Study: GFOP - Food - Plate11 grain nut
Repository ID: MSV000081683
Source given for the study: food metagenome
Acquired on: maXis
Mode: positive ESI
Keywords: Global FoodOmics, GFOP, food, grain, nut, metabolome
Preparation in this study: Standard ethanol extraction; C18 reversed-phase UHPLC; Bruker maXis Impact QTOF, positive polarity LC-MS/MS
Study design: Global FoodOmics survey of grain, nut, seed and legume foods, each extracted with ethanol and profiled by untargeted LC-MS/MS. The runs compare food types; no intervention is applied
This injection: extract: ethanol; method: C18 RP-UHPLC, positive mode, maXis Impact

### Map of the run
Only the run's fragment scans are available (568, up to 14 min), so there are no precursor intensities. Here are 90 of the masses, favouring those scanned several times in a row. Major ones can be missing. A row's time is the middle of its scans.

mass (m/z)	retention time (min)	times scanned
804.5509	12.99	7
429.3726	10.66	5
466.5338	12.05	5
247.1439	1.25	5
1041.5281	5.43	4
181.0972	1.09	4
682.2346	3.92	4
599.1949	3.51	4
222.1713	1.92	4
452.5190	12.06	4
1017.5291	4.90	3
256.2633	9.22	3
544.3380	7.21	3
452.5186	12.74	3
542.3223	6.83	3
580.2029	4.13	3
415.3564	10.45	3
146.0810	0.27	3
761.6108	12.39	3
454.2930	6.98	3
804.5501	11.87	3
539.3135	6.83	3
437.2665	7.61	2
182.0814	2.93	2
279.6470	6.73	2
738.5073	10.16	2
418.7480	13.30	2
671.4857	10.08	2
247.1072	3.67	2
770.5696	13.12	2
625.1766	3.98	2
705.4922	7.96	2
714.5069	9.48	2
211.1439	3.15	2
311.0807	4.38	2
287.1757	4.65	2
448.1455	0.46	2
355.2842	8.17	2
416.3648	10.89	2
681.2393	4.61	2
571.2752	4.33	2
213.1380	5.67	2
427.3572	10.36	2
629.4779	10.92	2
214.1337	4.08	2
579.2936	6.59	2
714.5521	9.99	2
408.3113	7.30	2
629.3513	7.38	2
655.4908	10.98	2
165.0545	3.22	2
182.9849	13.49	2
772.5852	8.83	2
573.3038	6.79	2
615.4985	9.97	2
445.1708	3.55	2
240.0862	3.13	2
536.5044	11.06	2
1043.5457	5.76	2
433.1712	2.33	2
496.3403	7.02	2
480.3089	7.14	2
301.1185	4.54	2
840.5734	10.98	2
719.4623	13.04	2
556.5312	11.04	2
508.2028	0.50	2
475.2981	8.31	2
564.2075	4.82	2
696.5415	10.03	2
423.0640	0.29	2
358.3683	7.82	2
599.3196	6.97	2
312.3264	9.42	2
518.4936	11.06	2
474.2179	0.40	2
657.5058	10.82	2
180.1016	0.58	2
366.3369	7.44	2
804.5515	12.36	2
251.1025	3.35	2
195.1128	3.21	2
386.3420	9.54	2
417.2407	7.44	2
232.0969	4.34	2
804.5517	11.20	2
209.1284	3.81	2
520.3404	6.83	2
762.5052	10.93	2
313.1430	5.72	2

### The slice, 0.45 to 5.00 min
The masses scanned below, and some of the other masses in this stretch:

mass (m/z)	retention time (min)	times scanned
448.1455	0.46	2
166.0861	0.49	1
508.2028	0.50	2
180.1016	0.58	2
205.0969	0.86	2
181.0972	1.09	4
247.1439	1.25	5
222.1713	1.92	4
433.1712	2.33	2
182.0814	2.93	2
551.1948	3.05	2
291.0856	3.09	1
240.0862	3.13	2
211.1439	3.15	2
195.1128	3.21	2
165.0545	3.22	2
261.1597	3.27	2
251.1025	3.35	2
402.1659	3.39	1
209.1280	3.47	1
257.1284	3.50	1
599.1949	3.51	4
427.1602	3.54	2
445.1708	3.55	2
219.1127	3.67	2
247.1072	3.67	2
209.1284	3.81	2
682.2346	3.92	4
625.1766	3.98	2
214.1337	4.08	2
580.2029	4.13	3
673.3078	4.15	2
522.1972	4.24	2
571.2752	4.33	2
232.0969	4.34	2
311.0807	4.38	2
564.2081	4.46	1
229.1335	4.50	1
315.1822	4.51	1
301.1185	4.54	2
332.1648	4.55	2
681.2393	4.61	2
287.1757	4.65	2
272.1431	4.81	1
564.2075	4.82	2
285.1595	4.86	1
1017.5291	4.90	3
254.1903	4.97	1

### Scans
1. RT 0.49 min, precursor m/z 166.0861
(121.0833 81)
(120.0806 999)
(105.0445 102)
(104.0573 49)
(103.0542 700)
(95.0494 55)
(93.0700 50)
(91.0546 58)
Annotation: C9H11NO2, seen as [M+H]+. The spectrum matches Phenylalanine, NC(Cc1ccccc1)C(=O)O (MSI level 2). Class: Organic acids and derivatives / Carboxylic acids and derivatives.
Peak assignments: 91.0546: C7H7+ benzyl/tropylium | 93.0700: C7H9+ | 95.0494: C6H7O+ | 103.0542: C8H7+ | 120.0806: C8H10N+ phenylalanine immonium

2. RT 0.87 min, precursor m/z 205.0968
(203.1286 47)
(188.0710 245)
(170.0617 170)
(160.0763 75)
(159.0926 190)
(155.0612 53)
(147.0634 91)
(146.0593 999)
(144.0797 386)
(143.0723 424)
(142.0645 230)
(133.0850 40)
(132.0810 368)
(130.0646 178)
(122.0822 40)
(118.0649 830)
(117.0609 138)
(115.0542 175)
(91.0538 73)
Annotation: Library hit: Tryptophan; C11H12N2O2; [M+H]+; NC(Cc1c[nH]c2ccccc12)C(=O)O. Belongs to Indoles and derivatives.
Peak assignments: 91.0538: C7H7+ | 115.0542: C9H7+ | 118.0649: C8H8N+ | 130.0646: C9H8N+ indolylmethyl (quinolinium) | 132.0810: C9H10N+ | 142.0645: C10H8N+ | 143.0723: C10H9N+• | 144.0797: C10H10N+ | 146.0593: C9H8NO+ | 188.0710: C11H10NO2+

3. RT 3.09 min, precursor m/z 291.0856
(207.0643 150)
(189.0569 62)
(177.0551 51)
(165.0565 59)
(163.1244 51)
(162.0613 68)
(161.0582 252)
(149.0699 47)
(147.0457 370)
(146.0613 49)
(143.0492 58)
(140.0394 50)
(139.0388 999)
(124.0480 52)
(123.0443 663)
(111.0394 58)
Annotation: C15H14O6, seen as [M+H]+. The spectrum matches epicatechin, Oc1cc(O)c2c(c1)OC(c1ccc(O)c(O)c1)C(O)C2 (MSI level 2). Ambiguous: 3`,4,4`,5,7-Pentahydroxyflavan (Oc1cc(O)c2c(c1)OC(c1ccc(O)c(O)c1)CC2O) fits too. Compound class: Phenylpropanoids and polyketides > Flavonoids.
Peak assignments: 123.0443: C7H7O2+ | 139.0388: C7H7O3+ | 143.0492: C10H7O+ | 177.0551: C10H9O3+ | 207.0643: C11H11O4+

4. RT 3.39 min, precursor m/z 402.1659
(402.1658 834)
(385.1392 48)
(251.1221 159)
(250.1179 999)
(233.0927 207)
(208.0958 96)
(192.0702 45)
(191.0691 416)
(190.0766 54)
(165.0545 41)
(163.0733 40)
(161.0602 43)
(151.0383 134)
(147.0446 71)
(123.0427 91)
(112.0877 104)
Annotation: Ion C20H24N3O6+, likely [M+H]+ of C20H23N3O6; structure open. (p = 0.78).
Peak assignments: 112.0877: C5H10N3+ | 147.0446: C9H7O2+ | 151.0383: C8H7O3+ | 161.0602: C10H9O2+ | 165.0545: C9H9O3+ | 208.0958: C11H14NO3+ | 233.0927: C12H13N2O3+ | 250.1179: C12H16N3O3+ | 385.1392: C20H21N2O6+ | 402.1658: precursor

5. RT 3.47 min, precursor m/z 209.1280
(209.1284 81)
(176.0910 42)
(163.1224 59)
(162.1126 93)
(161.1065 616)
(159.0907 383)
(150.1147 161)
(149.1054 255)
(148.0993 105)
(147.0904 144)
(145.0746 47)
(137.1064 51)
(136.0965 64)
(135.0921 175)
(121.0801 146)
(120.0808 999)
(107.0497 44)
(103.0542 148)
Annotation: The ion is C11H17N2O2+. (p = 0.91).
Peak assignments: 103.0542: C8H7+ | 107.0497: C7H7O+ | 120.0808: C8H10N+ | 135.0921: C8H11N2+ | 137.1064: C8H13N2+ | 148.0993: C9H12N2+• | 150.1147: C9H14N2+• | 159.0907: C10H11N2+ | 161.1065: C10H13N2+ | 163.1224: C10H15N2+ | 209.1284: precursor

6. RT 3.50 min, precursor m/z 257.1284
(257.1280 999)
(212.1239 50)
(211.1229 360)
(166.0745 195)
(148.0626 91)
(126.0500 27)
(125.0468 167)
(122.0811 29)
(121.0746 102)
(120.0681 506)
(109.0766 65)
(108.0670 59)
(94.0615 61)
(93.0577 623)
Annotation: The ion is C15H17N2O2+. (p = 0.99). Likely class: Carboxylic acids and derivatives.
Peak assignments: 93.0577: C6H7N+• | 109.0766: C6H9N2+ | 120.0681: C7H8N2+• | 125.0468: C6H7NO2+• | 148.0626: C8H8N2O+• | 166.0745: C8H10N2O2+• | 211.1229: C14H15N2+ | 257.1280: precursor

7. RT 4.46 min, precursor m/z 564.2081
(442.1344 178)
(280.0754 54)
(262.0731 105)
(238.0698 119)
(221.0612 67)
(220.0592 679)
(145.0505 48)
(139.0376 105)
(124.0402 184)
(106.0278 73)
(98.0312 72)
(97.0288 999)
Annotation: Best ion formula, uncertain: C27H34NO12+. (p = 0.62).
Peak assignments: 97.0288: C5H5O2+ | 106.0278: C6H4NO+ | 124.0402: C6H6NO2+ | 220.0592: C11H10NO4+ | 238.0698: C11H12NO5+ | 442.1344: C19H24NO11+

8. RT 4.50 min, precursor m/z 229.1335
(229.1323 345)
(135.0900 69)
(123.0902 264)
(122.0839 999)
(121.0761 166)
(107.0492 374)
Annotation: Ion C14H17N2O+, likely [M+H]+ of C14H16N2O; structure open. (p = 1.00).
Peak assignments: 107.0492: C7H7O+ | 121.0761: C7H9N2+ | 122.0839: C7H10N2+• | 229.1323: precursor

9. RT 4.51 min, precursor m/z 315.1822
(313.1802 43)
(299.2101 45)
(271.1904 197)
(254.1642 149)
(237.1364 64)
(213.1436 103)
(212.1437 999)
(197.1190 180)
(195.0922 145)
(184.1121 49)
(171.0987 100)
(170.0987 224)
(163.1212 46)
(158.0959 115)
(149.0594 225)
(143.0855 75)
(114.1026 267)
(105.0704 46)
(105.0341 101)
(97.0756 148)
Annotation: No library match. Ranked ion formulas (unconfirmed): C17H23N4O2+ 0.45. Small ions: 158.0959 C11H12N+, 143.0855 C11H11+, 114.1026 C5H12N3+, 97.0756 C5H9N2+.

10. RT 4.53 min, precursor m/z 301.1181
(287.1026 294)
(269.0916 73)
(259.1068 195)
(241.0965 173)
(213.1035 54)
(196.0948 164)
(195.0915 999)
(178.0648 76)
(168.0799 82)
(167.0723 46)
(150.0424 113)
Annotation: Ion C16H17N2O4+, likely [M+H]+ of C16H16N2O4; structure open. (p = 1.00). Likely class: Carboxylic acids and derivatives.
Peak assignments: 150.0424: C7H6N2O2+• | 168.0799: C12H10N+ | 178.0648: C13H8N+ | 195.0915: C13H11N2+ | 241.0965: C14H13N2O2+ | 259.1068: C14H15N2O3+ | 269.0916: C15H13N2O3+ | 287.1026: C15H15N2O4+
Candidates for C16H16N2O4 [M+H]+, with the chance of each: COC(=O)c1ccc(NC(Cc2ccccc2)C(=O)O)cn1 (in silico), p=0.22 | something else, p=0.78

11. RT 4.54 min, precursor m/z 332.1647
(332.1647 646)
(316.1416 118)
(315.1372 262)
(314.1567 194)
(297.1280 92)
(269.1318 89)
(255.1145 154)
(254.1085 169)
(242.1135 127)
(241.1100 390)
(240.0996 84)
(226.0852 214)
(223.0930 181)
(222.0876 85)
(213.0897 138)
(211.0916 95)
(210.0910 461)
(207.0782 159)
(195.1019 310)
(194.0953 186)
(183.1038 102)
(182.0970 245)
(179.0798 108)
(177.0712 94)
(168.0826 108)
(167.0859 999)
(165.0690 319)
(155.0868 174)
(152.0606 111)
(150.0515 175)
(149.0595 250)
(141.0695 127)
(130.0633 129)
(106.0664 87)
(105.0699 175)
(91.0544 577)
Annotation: Ion C22H22NO2+, likely [M+H]+ of C22H21NO2; structure open. (p = 0.96).
Peak assignments: 91.0544: C7H7+ | 105.0699: C8H9+ | 141.0695: C11H9+ | 149.0595: C9H9O2+ | 165.0690: C13H9+ | 167.0859: C13H11+ | 182.0970: C13H12N+ | 183.1038: C13H13N+• | 194.0953: C14H12N+ | 210.0910: C14H12NO+ | 226.0852: C14H12NO2+ | 241.1100: C15H15NO2+• | 254.1085: C20H14+• | 269.1318: C21H17+ | 297.1280: C22H17O+ | 315.1372: C22H19O2+ | 332.1647: precursor

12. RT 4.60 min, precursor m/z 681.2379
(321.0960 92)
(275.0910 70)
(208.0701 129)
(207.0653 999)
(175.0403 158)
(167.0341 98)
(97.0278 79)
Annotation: Best ion formula, uncertain: C32H41O16+. (p = 0.89).
Peak assignments: 97.0278: C5H5O2+ | 167.0341: C8H7O4+ | 207.0653: C11H11O4+ | 275.0910: C15H15O5+ | 321.0960: C16H17O7+

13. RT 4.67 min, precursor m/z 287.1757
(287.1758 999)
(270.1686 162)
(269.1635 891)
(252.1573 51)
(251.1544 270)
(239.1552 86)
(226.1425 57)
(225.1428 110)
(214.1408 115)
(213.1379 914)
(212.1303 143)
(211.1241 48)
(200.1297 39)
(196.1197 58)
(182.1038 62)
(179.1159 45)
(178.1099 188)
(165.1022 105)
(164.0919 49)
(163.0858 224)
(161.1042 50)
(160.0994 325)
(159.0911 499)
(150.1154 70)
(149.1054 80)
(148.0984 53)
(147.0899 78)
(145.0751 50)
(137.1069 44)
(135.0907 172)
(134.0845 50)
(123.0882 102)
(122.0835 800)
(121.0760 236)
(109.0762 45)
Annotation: Ion C17H23N2O2+, likely [M+H]+ of C17H22N2O2; structure open. (p = 0.99).
Peak assignments: 109.0762: C6H9N2+ | 121.0760: C7H9N2+ | 122.0835: C7H10N2+• | 135.0907: C8H11N2+ | 137.1069: C8H13N2+ | 145.0751: C9H9N2+ | 159.0911: C10H11N2+ | 160.0994: C10H12N2+• | 163.0858: C9H11N2O+ | 165.1022: C9H13N2O+ | 178.1099: C10H14N2O+• | 212.1303: C14H16N2+• | 213.1379: C14H17N2+ | 251.1544: C17H19N2+ | 269.1635: C17H21N2O+ | 287.1758: precursor

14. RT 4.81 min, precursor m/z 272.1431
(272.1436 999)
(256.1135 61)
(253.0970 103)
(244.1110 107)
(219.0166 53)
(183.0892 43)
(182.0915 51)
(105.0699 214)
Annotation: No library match. No confident formula. Mass differences fit C2H4 to 244.1110. Small ions: 105.0699 C8H9+.

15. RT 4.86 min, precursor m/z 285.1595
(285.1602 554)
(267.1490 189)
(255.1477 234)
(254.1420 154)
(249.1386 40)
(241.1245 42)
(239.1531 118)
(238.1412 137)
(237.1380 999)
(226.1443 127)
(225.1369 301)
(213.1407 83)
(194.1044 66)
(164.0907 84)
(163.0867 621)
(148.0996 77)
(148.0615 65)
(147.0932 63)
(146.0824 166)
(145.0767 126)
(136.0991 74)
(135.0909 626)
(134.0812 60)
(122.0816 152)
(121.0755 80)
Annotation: Ion C17H21N2O2+, likely [M+H]+ of C17H20N2O2; structure open. (p = 0.83).
Peak assignments: 121.0755: C7H9N2+ | 135.0909: C8H11N2+ | 145.0767: C9H9N2+ | 163.0867: C9H11N2O+ | 237.1380: C16H17N2+ | 239.1531: C16H19N2+ | 249.1386: C17H17N2+ | 254.1420: C16H18N2O+• | 267.1490: C17H19N2O+ | 285.1602: precursor

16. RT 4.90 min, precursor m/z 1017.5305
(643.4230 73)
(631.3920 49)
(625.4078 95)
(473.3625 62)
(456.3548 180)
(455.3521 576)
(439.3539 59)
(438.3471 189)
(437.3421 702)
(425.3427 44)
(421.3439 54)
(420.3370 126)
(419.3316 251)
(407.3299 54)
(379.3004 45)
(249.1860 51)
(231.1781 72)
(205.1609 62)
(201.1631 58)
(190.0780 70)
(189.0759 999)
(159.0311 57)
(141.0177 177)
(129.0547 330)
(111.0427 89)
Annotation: Ion C50H81O21+, likely [M+H]+ of C50H80O21; structure open. (p = 0.92).
Peak assignments: 129.0547: C6H9O3+ | 141.0177: C6H5O4+ | 189.0759: C8H13O5+ | 201.1631: C15H21+ | 379.3004: C27H39O+ | 407.3299: C29H43O+ | 419.3316: C30H43O+ | 420.3370: C30H44O+• | 425.3427: C29H45O2+ | 437.3421: C30H45O2+ | 455.3521: C30H47O3+ | 473.3625: C30H49O4+ | 625.4078: C38H57O7+ | 631.3920: C29H59O14+ | 643.4230: C31H63O13+

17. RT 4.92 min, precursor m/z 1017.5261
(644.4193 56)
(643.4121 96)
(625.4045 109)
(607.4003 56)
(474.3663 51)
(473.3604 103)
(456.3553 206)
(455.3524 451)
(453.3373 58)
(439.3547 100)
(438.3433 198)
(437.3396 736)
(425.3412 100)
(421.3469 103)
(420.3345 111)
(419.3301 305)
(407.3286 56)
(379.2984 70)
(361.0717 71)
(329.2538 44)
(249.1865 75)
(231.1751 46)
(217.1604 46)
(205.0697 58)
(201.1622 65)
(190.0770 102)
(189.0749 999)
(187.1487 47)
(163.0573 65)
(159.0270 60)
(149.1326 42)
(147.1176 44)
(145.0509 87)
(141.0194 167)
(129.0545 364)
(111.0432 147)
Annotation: Ion C50H81O21+, likely [M+H]+ of C50H80O21; structure open. (p = 0.91). Likely class: Prenol lipids.
Peak assignments: 111.0432: C6H7O2+ | 129.0545: C6H9O3+ | 147.1176: C11H15+ | 149.1326: C11H17+ | 187.1487: C14H19+ | 189.0749: C8H13O5+ | 205.0697: C8H13O6+ | 231.1751: C16H23O+ | 361.0717: C21H13O6+ | 379.2984: C27H39O+ | 407.3286: C29H43O+ | 419.3301: C30H43O+ | 421.3469: C30H45O+ | 425.3412: C29H45O2+ | 437.3396: C30H45O2+ | 439.3547: C30H47O2+ | 453.3373: C30H45O3+ | 455.3524: C30H47O3+ | 473.3604: C30H49O4+ | 607.4003: C38H55O6+

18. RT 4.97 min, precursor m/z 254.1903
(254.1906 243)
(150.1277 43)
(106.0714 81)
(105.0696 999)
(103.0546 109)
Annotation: The ion is C18H24N+. (p = 0.99).
Peak assignments: 103.0546: C8H7+ | 105.0696: C8H9+ | 150.1277: C10H16N+ | 254.1906: precursor

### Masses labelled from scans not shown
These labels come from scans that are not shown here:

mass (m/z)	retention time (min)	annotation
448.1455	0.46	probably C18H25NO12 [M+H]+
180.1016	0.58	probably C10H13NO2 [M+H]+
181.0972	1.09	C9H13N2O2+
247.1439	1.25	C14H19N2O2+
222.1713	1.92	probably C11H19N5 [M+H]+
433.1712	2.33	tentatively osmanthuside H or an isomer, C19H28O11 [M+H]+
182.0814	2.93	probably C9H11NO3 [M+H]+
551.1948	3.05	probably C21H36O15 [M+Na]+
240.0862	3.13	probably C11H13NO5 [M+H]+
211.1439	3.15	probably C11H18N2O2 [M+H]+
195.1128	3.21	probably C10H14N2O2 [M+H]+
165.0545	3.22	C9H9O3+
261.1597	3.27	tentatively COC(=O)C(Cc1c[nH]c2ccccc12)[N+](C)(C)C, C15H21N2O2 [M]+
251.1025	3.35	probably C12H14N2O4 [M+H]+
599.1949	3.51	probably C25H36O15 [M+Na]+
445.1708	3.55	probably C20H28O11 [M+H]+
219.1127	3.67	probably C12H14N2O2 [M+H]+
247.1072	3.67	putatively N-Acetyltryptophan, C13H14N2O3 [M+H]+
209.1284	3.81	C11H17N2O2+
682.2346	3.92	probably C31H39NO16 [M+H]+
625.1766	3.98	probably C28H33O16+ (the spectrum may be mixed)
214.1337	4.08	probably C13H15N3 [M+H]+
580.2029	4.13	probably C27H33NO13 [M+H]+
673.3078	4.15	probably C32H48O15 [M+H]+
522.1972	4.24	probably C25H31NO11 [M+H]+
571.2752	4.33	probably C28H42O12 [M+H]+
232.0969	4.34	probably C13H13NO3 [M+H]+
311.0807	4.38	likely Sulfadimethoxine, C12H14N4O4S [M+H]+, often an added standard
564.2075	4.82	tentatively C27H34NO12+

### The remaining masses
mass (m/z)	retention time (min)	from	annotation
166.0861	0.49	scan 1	putatively Phenylalanine, C9H11NO2 [M+H]+
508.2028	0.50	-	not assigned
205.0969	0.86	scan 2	putatively Tryptophan, C11H12N2O2 [M+H]+
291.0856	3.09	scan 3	putatively epicatechin or an isomer, C15H14O6 [M+H]+
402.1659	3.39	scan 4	probably C20H23N3O6 [M+H]+
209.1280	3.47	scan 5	C11H17N2O2+
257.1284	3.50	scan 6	C15H17N2O2+
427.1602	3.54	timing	probably [M+H-H2O]+ of the molecule that gives 445.1708 (C20H28O11)
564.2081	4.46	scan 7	tentatively C27H34NO12+
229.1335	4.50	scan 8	probably C14H16N2O [M+H]+
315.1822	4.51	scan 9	not assigned
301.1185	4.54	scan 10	probably C16H16N2O4 [M+H]+
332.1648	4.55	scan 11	probably C22H21NO2 [M+H]+
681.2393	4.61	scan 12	tentatively C32H41O16+
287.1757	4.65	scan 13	probably C17H22N2O2 [M+H]+
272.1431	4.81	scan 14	not assigned
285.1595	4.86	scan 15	probably C17H20N2O2 [M+H]+
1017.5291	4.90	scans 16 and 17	probably C50H80O21 [M+H]+
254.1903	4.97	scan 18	C18H24N+

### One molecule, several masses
- At 3.55 min, 2 masses probably come from one molecule, C20H28O11: 445.1708 [M+H]+ and 427.1602 [M+H-H2O]+.